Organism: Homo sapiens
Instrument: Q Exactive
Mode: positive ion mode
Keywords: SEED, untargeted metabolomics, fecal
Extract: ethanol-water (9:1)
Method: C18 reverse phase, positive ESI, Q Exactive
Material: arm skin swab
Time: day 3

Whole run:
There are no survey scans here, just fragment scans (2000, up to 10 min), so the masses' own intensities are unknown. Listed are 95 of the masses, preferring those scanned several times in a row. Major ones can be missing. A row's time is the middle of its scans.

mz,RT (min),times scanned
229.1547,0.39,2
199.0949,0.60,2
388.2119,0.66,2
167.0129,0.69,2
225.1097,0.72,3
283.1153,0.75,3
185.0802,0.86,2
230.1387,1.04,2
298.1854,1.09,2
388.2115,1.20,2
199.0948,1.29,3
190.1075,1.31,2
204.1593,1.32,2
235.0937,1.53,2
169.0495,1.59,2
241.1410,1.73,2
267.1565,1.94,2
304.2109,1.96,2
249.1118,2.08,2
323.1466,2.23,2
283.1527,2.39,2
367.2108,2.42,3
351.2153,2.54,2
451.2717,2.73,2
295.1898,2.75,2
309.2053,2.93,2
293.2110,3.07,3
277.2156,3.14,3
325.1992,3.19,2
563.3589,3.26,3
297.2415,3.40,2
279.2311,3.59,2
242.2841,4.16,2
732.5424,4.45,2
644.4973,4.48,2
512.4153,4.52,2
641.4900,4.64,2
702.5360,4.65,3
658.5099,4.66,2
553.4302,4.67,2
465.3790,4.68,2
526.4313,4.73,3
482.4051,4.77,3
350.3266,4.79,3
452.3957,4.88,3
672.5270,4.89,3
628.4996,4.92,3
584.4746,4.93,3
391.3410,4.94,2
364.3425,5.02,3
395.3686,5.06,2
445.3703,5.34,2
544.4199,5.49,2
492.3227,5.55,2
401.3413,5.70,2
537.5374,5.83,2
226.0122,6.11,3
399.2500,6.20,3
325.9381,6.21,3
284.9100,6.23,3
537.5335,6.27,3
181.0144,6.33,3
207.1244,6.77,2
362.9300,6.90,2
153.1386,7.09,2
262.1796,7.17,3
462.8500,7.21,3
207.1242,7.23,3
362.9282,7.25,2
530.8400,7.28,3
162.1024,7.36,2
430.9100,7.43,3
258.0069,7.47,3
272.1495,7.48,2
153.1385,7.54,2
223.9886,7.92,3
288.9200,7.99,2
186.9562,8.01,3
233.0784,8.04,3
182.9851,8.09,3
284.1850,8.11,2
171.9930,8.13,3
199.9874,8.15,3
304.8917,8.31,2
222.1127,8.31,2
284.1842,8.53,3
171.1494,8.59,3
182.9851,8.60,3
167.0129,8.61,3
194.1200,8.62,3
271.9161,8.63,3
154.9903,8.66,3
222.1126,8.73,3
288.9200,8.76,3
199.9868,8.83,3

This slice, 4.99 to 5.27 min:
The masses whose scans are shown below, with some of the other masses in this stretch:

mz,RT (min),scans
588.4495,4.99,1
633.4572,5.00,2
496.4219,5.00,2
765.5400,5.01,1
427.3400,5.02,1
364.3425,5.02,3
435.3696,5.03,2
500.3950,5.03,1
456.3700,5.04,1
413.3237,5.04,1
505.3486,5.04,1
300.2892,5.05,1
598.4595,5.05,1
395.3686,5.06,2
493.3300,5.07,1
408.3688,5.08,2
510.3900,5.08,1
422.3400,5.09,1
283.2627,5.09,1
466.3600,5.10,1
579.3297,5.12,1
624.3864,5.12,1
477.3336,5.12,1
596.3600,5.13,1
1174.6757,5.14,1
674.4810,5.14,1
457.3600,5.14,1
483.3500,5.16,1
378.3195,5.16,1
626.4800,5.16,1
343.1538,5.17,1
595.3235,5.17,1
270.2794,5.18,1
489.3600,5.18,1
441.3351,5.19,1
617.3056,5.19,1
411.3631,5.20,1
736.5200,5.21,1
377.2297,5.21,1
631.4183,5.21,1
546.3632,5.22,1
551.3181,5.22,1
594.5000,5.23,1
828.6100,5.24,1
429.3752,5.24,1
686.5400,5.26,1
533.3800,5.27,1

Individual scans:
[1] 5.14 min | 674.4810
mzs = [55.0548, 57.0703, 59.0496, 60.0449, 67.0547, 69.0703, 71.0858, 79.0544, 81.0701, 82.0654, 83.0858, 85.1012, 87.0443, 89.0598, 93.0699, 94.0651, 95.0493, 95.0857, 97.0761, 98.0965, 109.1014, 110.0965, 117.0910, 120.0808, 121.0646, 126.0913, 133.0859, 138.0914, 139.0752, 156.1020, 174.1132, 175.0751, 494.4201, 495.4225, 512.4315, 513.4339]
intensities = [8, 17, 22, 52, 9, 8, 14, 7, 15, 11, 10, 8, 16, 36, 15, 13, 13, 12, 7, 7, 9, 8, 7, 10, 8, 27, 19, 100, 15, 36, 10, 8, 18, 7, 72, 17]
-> Tentative composition C34H69NNaO10+. This ion alone may not settle the call. Confidence 0.53.
Peaks: 494.4201 C28H57NNaO4+; 175.0751 C11H11O2+; 174.1132 C8H16NO3+; 156.1020 C8H14NO2+; 139.0752 C8H11O2+; 138.0914 C8H12NO+; 126.0913 C7H12NO+; 121.0646 C8H9O+; 120.0808 C8H10N+; 117.0910 C6H13O2+; 110.0965 C7H12N+; 109.1014 C8H13+; 98.0965 C6H12N+; 95.0857 C7H11+; 95.0493 C6H7O+; 94.0651 C6H8N+; 93.0699 C7H9+; 87.0443 C4H7O2+; 85.1012 C6H13+; 83.0858 C6H11+; 82.0654 C5H8N+; 81.0701 C6H9+; 79.0544 C6H7+; 71.0858 C5H11+; 69.0703 C5H9+; 67.0547 C5H7+; 60.0449 C2H6NO+; 59.0496 C3H7O+; 57.0703 C4H9+; 55.0548 C4H7+

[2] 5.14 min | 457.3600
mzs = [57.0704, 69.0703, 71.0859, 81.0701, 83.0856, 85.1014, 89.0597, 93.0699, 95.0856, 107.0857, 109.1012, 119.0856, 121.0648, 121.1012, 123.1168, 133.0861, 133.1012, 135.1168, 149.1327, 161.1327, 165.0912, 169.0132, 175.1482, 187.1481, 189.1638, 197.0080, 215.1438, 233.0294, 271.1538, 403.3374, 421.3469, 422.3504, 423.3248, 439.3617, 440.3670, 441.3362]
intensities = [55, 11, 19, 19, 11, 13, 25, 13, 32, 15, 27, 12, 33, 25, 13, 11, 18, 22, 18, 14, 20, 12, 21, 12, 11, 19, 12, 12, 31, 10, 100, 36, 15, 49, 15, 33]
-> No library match. Formula: undetermined. By mass alone: 161.1327 C12H17+, 149.1327 C11H17+, 135.1168 C10H15+, 133.1012 C10H13+, 123.1168 C9H15+, 121.1012 C9H13+, 119.0856 C9H11+, 109.1012 C8H13+, 107.0857 C8H11+, 95.0856 C7H11+, 93.0699 C7H9+, 89.0597 C4H9O2+, 85.1014 C6H13+, 83.0856 C6H11+, 81.0701 C6H9+, 71.0859 C5H11+, 69.0703 C5H9+, 57.0704 C4H9+. Possible markers: 89.0597 (polyethylene glycol unit).

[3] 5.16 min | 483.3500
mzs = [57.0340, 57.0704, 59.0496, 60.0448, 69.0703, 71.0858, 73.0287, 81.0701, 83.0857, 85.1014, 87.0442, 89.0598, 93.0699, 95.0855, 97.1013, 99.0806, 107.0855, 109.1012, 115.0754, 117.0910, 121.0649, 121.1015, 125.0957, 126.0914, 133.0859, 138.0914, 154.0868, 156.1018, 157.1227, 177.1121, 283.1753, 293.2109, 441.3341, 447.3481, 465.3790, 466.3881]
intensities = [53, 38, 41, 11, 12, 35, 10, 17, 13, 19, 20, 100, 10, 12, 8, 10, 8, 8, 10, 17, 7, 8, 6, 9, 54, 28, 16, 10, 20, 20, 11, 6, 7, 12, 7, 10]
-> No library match. Formula: undetermined. By mass alone: 157.1227 C9H17O2+, 154.0868 C8H12NO2+, 121.1015 C9H13+, 109.1012 C8H13+, 107.0855 C8H11+, 97.1013 C7H13+, 95.0855 C7H11+, 93.0699 C7H9+, 89.0598 C4H9O2+, 87.0442 C4H7O2+, 85.1014 C6H13+, 83.0857 C6H11+, 81.0701 C6H9+, 73.0287 C3H5O2+, 71.0858 C5H11+, 69.0703 C5H9+, 60.0448 C2H6NO+, 59.0496 C3H7O+, 57.0704 C4H9+, 57.0340 C3H5O+. Possible markers: 89.0598 (polyethylene glycol unit).

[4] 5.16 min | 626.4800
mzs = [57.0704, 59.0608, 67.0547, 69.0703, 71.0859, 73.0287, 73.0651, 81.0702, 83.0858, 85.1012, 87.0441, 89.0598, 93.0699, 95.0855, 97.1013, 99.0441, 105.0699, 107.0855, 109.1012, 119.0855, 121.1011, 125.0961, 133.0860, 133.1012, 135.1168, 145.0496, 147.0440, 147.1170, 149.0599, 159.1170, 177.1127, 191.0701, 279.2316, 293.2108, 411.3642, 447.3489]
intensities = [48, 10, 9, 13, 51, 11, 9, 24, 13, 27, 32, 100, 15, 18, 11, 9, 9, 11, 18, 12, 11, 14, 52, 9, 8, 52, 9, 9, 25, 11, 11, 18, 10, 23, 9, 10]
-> Ion C32H68NO10+, likely [M+NH4]+ of C32H64O10; structure open. Confidence 0.89. Class: Fatty Acyls. A better scan would help confirm this.
Possible structures for C32H64O10 [M+NH4]+ (probability): 0.42 CCCCCCCCCCCCCCCC(=O)OCCOCCOCCOCCOCCOCCOCCOCCO; 0.58 other
Peaks: 293.2108 C18H29O3+; 279.2316 C18H31O2+; 191.0701 C11H11O3+; 177.1127 C8H17O4+; 159.1170 C12H15+; 149.0599 C9H9O2+; 147.1170 C11H15+; 147.0440 C9H7O2+; 145.0496 C6H9O4+; 135.1168 C10H15+; 133.1012 C10H13+; 133.0860 C6H13O3+; 125.0961 C8H13O+; 121.1011 C9H13+; 119.0855 C9H11+; 109.1012 C8H13+; 107.0855 C8H11+; 105.0699 C8H9+; 99.0441 C5H7O2+; 97.1013 C7H13+; 95.0855 C7H11+; 93.0699 C7H9+; 89.0598 C4H9O2+; 87.0441 C4H7O2+; 85.1012 C6H13+; 83.0858 C6H11+; 81.0702 C6H9+; 73.0651 C4H9O+; 73.0287 C3H5O2+; 71.0859 C5H11+; 69.0703 C5H9+; 67.0547 C5H7+; 57.0704 C4H9+

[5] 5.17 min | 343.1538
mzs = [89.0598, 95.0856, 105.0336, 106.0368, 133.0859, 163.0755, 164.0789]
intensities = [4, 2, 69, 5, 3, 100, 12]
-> Tentatively Di(propylene glycol) dibenzoate, CC(COCC(C)OC(=O)c1ccccc1)OC(=O)c1ccccc1 (C20H22O5, [M+H]+). Confidence 0.61. Class: Benzene and substituted derivatives.
Possible structures for C20H22O5 [M+H]+ (probability): 0.61 Di(propylene glycol) dibenzoate, CC(COCC(C)OC(=O)c1ccccc1)OC(=O)c1ccccc1; 0.11 2-(2-benzoyloxypropoxy)propyl benzoate, CC(COC(=O)c1ccccc1)OCC(C)OC(=O)c1ccccc1; 0.10 3-(3-benzoyloxypropoxy)propyl benzoate, O=C(OCCCOCCCOC(=O)c1ccccc1)c1ccccc1; 0.09 2-(1-benzoyloxypropan-2-yloxy)propyl benzoate, CC(COC(=O)c1ccccc1)OC(C)COC(=O)c1ccccc1; 0.09 other
Peaks: 163.0755 C10H11O2+; 105.0336 C7H5O+

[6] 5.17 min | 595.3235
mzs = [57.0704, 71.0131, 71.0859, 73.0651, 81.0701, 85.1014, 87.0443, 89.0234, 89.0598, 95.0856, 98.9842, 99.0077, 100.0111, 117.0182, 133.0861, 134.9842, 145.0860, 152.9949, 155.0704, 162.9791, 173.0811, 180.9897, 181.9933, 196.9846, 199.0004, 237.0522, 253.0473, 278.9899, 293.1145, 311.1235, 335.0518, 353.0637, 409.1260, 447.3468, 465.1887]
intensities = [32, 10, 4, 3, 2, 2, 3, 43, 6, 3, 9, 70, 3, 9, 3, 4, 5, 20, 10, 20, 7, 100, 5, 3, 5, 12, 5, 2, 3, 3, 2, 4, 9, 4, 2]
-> Tentative composition C28H52O11P+. Confidence 0.65.
Peaks: 409.1260 C16H26O10P+; 353.0637 C12H18O10P+; 253.0473 C8H14O7P+; 237.0522 C8H14O6P+; 199.0004 C4H8O7P+; 180.9897 C4H6O6P+; 173.0811 C8H13O4+; 162.9791 C4H4O5P+; 155.0704 C8H11O3+; 152.9949 C3H6O5P+; 145.0860 C7H13O3+; 134.9842 C3H4O4P+; 117.0182 C4H5O4+; 99.0077 C4H3O3+; 98.9842 H4O4P+; 89.0598 C4H9O2+; 89.0234 C3H5O3+; 71.0131 C3H3O2+; 57.0704 C4H9+

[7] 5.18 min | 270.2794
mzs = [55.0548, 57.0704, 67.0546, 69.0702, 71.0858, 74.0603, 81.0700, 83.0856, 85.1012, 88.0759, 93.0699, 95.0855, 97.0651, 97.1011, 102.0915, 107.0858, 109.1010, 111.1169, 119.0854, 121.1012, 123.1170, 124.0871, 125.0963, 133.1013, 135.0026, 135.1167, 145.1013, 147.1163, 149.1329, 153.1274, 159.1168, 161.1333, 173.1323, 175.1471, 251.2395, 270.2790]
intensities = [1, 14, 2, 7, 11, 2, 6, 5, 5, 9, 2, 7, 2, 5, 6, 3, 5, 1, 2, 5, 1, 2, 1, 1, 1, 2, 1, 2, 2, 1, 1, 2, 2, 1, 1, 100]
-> Tentative composition C17H36NO+. Confidence 0.84.
Peaks: 270.2790 C17H36NO+ (precursor); 135.1167 C10H15+; 125.0963 C8H13O+; 123.1170 C9H15+; 121.1012 C9H13+; 111.1169 C8H15+; 109.1010 C8H13+; 107.0858 C8H11+; 102.0915 C5H12NO+; 97.1011 C7H13+; 97.0651 C6H9O+; 95.0855 C7H11+; 93.0699 C7H9+; 88.0759 C4H10NO+; 85.1012 C6H13+; 83.0856 C6H11+; 81.0700 C6H9+; 74.0603 C3H8NO+; 71.0858 C5H11+; 69.0702 C5H9+; 67.0546 C5H7+; 57.0704 C4H9+; 55.0548 C4H7+

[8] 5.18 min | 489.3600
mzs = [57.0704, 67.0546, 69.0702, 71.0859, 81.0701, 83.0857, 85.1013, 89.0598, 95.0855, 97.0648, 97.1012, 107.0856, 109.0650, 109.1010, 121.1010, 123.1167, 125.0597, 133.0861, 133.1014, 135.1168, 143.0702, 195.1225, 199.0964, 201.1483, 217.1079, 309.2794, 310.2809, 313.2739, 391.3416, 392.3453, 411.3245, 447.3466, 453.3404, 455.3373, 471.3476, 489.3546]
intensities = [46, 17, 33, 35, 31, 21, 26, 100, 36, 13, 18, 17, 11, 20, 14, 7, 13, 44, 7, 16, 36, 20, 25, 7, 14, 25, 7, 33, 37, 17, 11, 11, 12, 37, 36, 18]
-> Tentative composition C30H49O5+. A better scan would help confirm this. Confidence 0.88.
Peaks: 489.3546 C30H49O5+ (precursor); 471.3476 C30H47O4+ (H2O lost); 447.3466 C28H47O4+ (C2H2O lost); 411.3245 C28H43O2+ (C2H6O3 lost); 313.2739 C19H37O3+; 309.2794 C20H37O2+; 217.1079 C10H17O5+; 201.1483 C11H21O3+; 199.0964 C10H15O4+; 195.1225 C8H19O5+; 143.0702 C7H11O3+; 135.1168 C10H15+; 133.1014 C10H13+; 125.0597 C7H9O2+; 123.1167 C9H15+; 121.1010 C9H13+; 109.1010 C8H13+; 109.0650 C7H9O+; 107.0856 C8H11+; 97.1012 C7H13+; 97.0648 C6H9O+; 95.0855 C7H11+; 85.1013 C6H13+; 83.0857 C6H11+; 81.0701 C6H9+; 71.0859 C5H11+; 69.0702 C5H9+; 67.0546 C5H7+; 57.0704 C4H9+

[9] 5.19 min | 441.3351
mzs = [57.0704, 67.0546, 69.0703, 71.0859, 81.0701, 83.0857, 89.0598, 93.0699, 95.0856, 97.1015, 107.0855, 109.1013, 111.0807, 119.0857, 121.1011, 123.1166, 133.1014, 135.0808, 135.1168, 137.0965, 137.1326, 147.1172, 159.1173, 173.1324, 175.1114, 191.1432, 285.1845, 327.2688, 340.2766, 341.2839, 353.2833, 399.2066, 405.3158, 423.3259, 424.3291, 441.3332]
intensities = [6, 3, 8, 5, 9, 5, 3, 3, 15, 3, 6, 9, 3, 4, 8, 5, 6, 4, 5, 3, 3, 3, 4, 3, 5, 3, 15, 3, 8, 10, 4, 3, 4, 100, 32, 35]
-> Ion C29H45O3+, likely [M+H]+ of C29H44O3; structure open. Confidence 0.87.
Peaks: 441.3332 C29H45O3+ (precursor); 423.3259 C29H43O2+ (H2O lost); 405.3158 C29H41O+ (2 H2O lost); 353.2833 C25H37O+ (C4H8O2 lost); 341.2839 C24H37O+; 285.1845 C19H25O2+; 175.1114 C12H15O+; 135.1168 C10H15+; 135.0808 C9H11O+; 133.1014 C10H13+; 123.1166 C9H15+; 121.1011 C9H13+; 119.0857 C9H11+; 109.1013 C8H13+; 107.0855 C8H11+; 95.0856 C7H11+; 83.0857 C6H11+; 81.0701 C6H9+; 71.0859 C5H11+; 69.0703 C5H9+; 57.0704 C4H9+

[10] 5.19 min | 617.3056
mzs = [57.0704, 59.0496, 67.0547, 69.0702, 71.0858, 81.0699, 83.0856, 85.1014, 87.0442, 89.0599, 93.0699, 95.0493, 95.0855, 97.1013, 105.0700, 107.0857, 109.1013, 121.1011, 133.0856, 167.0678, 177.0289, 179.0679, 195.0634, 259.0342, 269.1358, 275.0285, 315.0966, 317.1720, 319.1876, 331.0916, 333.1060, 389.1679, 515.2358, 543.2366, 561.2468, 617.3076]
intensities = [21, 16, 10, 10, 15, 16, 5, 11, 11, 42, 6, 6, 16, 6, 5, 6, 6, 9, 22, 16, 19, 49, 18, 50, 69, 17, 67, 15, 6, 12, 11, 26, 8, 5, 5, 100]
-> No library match. Formula: undetermined. By mass alone: 121.1011 C9H13+, 109.1013 C8H13+, 107.0857 C8H11+, 105.0700 C8H9+, 97.1013 C7H13+, 95.0855 C7H11+, 93.0699 C7H9+, 89.0599 C4H9O2+, 87.0442 C4H7O2+, 85.1014 C6H13+, 83.0856 C6H11+, 81.0699 C6H9+, 71.0858 C5H11+, 69.0702 C5H9+, 67.0547 C5H7+, 59.0496 C3H7O+, 57.0704 C4H9+. Possible markers: 89.0599 (polyethylene glycol unit).

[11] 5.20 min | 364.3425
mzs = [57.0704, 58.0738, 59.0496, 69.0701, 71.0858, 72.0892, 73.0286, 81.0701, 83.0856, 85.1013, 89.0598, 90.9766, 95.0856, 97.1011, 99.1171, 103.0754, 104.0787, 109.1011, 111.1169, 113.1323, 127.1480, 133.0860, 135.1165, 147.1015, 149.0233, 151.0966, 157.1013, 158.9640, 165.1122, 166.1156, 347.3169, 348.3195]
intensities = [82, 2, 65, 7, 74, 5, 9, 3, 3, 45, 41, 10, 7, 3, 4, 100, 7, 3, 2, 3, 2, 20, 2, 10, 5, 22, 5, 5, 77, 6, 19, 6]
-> Tentatively 1-[2-[2-(2-methoxyethoxy)ethoxy]ethoxy]tridecane, CCCCCCCCCCCCCOCCOCCOCCOC or a related isomer (C20H42O4, [M+NH4]+). Confidence 0.61.
Peaks: 347.3169 C20H43O4+ (NH3 lost); 165.1122 C7H17O4+; 151.0966 C6H15O4+; 147.1015 C7H15O3+; 103.0754 C5H11O2+; 95.0856 C7H11+; 85.1013 C6H13+; 73.0286 C3H5O2+; 71.0858 C5H11+; 69.0701 C5H9+; 59.0496 C3H7O+; 57.0704 C4H9+

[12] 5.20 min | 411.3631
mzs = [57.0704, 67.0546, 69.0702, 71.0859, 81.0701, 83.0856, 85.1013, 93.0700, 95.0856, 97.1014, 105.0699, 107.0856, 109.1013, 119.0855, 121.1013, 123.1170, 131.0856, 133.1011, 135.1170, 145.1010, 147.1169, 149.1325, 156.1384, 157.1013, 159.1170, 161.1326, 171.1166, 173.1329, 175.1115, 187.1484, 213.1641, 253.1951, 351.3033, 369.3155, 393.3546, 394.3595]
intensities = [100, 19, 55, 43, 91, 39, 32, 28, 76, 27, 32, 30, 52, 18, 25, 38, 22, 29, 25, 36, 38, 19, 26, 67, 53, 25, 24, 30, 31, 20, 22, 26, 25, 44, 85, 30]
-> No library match. Formula: undetermined. Losses from the precursor: H2O to 393.3546, C3H6 to 369.3155. By mass alone: 173.1329 C13H17+, 171.1166 C13H15+, 161.1326 C12H17+, 159.1170 C12H15+, 157.1013 C12H13+, 149.1325 C11H17+, 147.1169 C11H15+, 145.1010 C11H13+, 135.1170 C10H15+, 133.1011 C10H13+, 131.0856 C10H11+, 123.1170 C9H15+, 121.1013 C9H13+, 119.0855 C9H11+, 109.1013 C8H13+, 107.0856 C8H11+, 105.0699 C8H9+, 97.1014 C7H13+, 95.0856 C7H11+, 93.0700 C7H9+, 85.1013 C6H13+, 83.0856 C6H11+, 81.0701 C6H9+, 71.0859 C5H11+, 69.0702 C5H9+, 67.0546 C5H7+, 57.0704 C4H9+.

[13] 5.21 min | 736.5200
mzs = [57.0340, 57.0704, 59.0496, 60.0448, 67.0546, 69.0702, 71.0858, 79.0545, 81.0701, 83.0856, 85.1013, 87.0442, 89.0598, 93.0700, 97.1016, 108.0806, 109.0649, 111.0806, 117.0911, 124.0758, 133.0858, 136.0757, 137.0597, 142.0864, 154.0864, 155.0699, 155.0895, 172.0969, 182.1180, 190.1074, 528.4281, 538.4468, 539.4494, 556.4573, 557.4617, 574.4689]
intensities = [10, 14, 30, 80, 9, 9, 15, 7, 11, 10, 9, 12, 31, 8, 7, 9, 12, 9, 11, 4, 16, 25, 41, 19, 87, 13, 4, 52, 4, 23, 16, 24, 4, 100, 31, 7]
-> Tentative composition C38H74NO12+. Confidence 0.51.
Peaks: 574.4689 C32H64NO7+; 556.4573 C32H62NO6+; 538.4468 C32H60NO5+; 528.4281 C30H58NO6+; 190.1074 C8H16NO4+; 182.1180 C10H16NO2+; 172.0969 C8H14NO3+; 155.0699 C8H11O3+; 154.0864 C8H12NO2+; 142.0864 C7H12NO2+; 137.0597 C8H9O2+; 136.0757 C8H10NO+; 133.0858 C6H13O3+; 124.0758 C7H10NO+; 117.0911 C6H13O2+; 111.0806 C7H11O+; 109.0649 C7H9O+; 108.0806 C7H10N+; 97.1016 C7H13+; 93.0700 C7H9+; 89.0598 C4H9O2+; 87.0442 C4H7O2+; 85.1013 C6H13+; 83.0856 C6H11+; 81.0701 C6H9+; 79.0545 C6H7+; 71.0858 C5H11+; 69.0702 C5H9+; 67.0546 C5H7+; 60.0448 C2H6NO+; 59.0496 C3H7O+; 57.0704 C4H9+; 57.0340 C3H5O+

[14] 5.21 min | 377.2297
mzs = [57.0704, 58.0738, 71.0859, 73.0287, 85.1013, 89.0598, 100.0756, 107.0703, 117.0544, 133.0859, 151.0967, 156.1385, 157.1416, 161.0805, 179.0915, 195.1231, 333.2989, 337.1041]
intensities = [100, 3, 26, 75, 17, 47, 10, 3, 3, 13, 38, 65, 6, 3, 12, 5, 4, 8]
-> Tentative composition C22H33O5+. Possibly formed in the source. Confidence 0.58.
Peaks: 195.1231 C8H19O5+; 179.0915 C7H15O5+; 151.0967 C6H15O4+; 85.1013 C6H13+; 73.0287 C3H5O2+; 71.0859 C5H11+; 57.0704 C4H9+

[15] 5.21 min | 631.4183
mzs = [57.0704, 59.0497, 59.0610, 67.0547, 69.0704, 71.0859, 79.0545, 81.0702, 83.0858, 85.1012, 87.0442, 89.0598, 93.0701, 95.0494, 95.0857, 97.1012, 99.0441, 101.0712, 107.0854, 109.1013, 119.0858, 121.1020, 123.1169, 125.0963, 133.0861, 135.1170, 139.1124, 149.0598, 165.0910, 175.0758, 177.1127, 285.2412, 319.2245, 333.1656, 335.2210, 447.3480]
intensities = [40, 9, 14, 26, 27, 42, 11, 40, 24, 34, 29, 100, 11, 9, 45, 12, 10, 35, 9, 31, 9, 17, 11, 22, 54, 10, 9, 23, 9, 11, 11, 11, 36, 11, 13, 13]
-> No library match. Formula: undetermined. By mass alone: 139.1124 C9H15O+, 135.1170 C10H15+, 123.1169 C9H15+, 121.1020 C9H13+, 119.0858 C9H11+, 109.1013 C8H13+, 107.0854 C8H11+, 101.0712 C4H9N2O+, 97.1012 C7H13+, 95.0857 C7H11+, 95.0494 C6H7O+, 93.0701 C7H9+, 89.0598 C4H9O2+, 87.0442 C4H7O2+, 85.1012 C6H13+, 83.0858 C6H11+, 81.0702 C6H9+, 79.0545 C6H7+, 71.0859 C5H11+, 69.0704 C5H9+, 67.0547 C5H7+, 59.0610 C2H7N2+, 59.0497 C3H7O+, 57.0704 C4H9+. Possible markers: 89.0598 (polyethylene glycol unit).

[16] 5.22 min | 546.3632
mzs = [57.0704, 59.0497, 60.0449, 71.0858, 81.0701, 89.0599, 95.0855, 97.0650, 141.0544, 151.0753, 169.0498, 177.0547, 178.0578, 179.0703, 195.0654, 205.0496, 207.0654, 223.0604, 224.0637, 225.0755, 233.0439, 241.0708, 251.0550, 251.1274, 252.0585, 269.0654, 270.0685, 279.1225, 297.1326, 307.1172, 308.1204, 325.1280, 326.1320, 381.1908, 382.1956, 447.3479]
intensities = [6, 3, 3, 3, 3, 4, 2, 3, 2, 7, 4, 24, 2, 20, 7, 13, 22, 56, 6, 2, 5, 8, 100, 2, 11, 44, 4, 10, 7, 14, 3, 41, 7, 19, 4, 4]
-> Ion C28H52NO9+, likely [M+NH4]+ of C28H48O9; structure open. Confidence 0.88.
Peaks: 297.1326 C15H21O6+; 279.1225 C15H19O5+; 269.0654 C12H13O7+; 251.0550 C12H11O6+; 241.0708 C11H13O6+; 233.0439 C12H9O5+; 223.0604 C11H11O5+; 207.0654 C11H11O4+; 205.0496 C11H9O4+; 195.0654 C10H11O4+; 179.0703 C10H11O3+; 177.0547 C10H9O3+; 169.0498 C8H9O4+; 151.0753 C9H11O2+; 57.0704 C4H9+

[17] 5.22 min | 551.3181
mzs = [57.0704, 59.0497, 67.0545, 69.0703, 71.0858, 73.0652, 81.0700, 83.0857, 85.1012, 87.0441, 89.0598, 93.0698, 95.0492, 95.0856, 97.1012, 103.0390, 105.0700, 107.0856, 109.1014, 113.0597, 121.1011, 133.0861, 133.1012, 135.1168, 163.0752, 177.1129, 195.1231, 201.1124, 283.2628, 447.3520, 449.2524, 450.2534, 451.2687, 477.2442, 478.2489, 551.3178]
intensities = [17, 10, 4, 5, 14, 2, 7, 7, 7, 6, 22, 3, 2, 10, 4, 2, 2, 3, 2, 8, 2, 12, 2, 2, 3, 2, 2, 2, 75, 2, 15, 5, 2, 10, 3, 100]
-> Appears at about the same time as scan 16, and the two masses fit one molecule, C28H48O9, as [M+NH4]+ there and [M+Na]+ here. That would make the ion C28H48NaO9+.
Peaks: 551.3178 C28H48NaO9+ (precursor); 477.2442 C24H38NaO8+ (C4H10O lost); 283.2628 C18H35O2+; 133.0861 C6H13O3+; 113.0597 C6H9O2+; 97.1012 C7H13+; 95.0856 C7H11+; 89.0598 C4H9O2+; 87.0441 C4H7O2+; 85.1012 C6H13+; 83.0857 C6H11+; 81.0700 C6H9+; 71.0858 C5H11+; 69.0703 C5H9+; 67.0545 C5H7+; 59.0497 C3H7O+; 57.0704 C4H9+

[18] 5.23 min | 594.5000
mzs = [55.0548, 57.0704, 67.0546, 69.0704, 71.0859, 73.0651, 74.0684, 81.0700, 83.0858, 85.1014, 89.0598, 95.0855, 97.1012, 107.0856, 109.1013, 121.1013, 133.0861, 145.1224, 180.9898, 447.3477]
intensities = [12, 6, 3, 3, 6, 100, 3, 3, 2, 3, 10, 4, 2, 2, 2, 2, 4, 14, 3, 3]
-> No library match. Ranked ion formulas (unconfirmed): C36H69NO3P+, score 0.10; C38H64N3O2+, score 0.08. By mass alone: 89.0598 C4H9O2+, 73.0651 C4H9O+, 71.0859 C5H11+, 57.0704 C4H9+, 55.0548 C4H7+.

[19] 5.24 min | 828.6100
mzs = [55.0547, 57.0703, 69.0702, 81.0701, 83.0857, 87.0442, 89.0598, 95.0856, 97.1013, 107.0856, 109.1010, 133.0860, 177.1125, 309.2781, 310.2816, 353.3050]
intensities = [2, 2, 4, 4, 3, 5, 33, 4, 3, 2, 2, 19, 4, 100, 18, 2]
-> Tentatively CCCCCCCCC=CCCCCCCCC(=O)OCCOCCOCCOCCOCCOCCOCCOCCOCCOCCOCCOCCO or a related isomer (C42H82O14, [M+NH4]+). Confidence 0.69.
Peaks: 309.2781 C20H37O2+; 177.1125 C8H17O4+; 133.0860 C6H13O3+; 89.0598 C4H9O2+; 87.0442 C4H7O2+; 81.0701 C6H9+; 69.0702 C5H9+

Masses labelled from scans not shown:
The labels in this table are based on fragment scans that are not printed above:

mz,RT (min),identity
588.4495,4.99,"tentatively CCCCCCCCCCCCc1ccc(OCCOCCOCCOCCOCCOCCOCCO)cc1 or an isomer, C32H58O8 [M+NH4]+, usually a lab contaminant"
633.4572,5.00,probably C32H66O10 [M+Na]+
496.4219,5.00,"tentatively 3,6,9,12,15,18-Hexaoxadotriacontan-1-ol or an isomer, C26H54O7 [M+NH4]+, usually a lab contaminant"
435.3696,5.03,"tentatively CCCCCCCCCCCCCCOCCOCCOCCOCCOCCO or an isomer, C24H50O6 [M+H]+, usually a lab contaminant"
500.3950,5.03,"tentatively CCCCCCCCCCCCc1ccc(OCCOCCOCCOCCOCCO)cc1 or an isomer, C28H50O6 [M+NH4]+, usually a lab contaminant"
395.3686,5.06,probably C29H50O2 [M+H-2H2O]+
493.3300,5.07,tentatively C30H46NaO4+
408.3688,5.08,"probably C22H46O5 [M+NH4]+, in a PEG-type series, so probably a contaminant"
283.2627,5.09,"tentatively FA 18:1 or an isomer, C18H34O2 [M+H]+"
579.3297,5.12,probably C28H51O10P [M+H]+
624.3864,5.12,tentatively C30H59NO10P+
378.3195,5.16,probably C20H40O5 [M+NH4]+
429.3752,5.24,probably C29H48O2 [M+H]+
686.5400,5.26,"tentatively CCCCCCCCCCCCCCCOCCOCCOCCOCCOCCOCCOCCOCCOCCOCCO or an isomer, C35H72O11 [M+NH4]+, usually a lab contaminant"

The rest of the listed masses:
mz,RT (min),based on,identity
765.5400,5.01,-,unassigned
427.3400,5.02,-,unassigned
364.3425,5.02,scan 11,"tentatively 1-[2-[2-(2-methoxyethoxy)ethoxy]ethoxy]tridecane or an isomer, C20H42O4 [M+NH4]+, usually a lab contaminant"
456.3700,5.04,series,"probably a PEG-type polymer or detergent, one of a series with steps of C2H4O"
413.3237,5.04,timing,"probably [M+Na]+ of the molecule that gives 408.3688 (C22H46O5), in a PEG-type series, so probably a contaminant"
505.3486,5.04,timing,"probably [M+Na]+ of the molecule that gives 500.3950 (tentatively CCCCCCCCCCCCc1ccc(OCCOCCOCCOCCOCCO)cc1 or an isomer), usually a lab contaminant"
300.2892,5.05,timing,probably [M+NH4]+ of the molecule that gives 283.2627 (tentatively FA 18:1 or an isomer)
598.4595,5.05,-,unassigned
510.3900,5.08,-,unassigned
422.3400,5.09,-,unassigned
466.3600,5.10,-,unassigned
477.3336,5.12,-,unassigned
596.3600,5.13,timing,probably [M+NH4]+ of the molecule that gives 579.3297 (C28H51O10P)
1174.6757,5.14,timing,probably [2M+NH4]+ of the molecule that gives 579.3297 (C28H51O10P)
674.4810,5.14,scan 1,tentatively C34H69NNaO10+
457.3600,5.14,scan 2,unassigned
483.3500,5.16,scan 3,unassigned
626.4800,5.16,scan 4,probably C32H64O10 [M+NH4]+
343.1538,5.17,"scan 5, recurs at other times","tentatively Di(propylene glycol) dibenzoate, C20H22O5 [M+H]+, usually a lab contaminant (perhaps background, or a peak's tail)"
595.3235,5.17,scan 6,tentatively C28H52O11P+
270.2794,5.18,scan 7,tentatively C17H36NO+
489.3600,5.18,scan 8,tentatively C30H49O5+
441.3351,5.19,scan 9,probably C29H44O3 [M+H]+
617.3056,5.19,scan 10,unassigned
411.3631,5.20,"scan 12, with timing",probably [M+H-H2O]+ of the molecule that gives 429.3752 (C29H48O2)
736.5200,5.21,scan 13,tentatively C38H74NO12+
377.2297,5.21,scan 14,tentatively C22H33O5+
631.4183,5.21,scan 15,unassigned
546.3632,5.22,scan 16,probably C28H48O9 [M+NH4]+
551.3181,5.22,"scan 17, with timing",probably [M+Na]+ of the molecule that gives 546.3632 (C28H48O9)
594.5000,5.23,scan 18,unassigned
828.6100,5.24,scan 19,"tentatively CCCCCCCCC=CCCCCCCCC(=O)OCCOCCOCCOCCOCCOCCOCCOCCOCCOCCOCCOCCO or an isomer, C42H82O14 [M+NH4]+, usually a lab contaminant"
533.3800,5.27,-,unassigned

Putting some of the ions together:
- At 5.03 min, 2 masses probably come from one molecule, tentatively CCCCCCCCCCCCc1ccc(OCCOCCOCCOCCOCCO)cc1 or an isomer (C28H50O6), usually a lab contaminant: 500.3950 [M+NH4]+ and 505.3486 [M+Na]+.
- At 5.08 min, 2 masses probably come from one molecule, C22H46O5, in a PEG-type series, so probably a contaminant: 408.3688 [M+NH4]+ and 413.3237 [M+Na]+.
- At 5.09 min, 2 masses probably come from one molecule, tentatively FA 18:1 or an isomer (C18H34O2): 283.2627 [M+H]+ and 300.2892 [M+NH4]+.
- At 5.12 min, 3 masses probably come from one molecule, C28H51O10P: 579.3297 [M+H]+, 596.3600 [M+NH4]+ and 1174.6757 [2M+NH4]+.
- At 5.22 min, 2 masses probably come from one molecule, C28H48O9: 546.3632 [M+NH4]+ and 551.3181 [M+Na]+.
- At 5.24 min, 2 masses probably come from one molecule, C29H48O2: 429.3752 [M+H]+ and 411.3631 [M+H-H2O]+.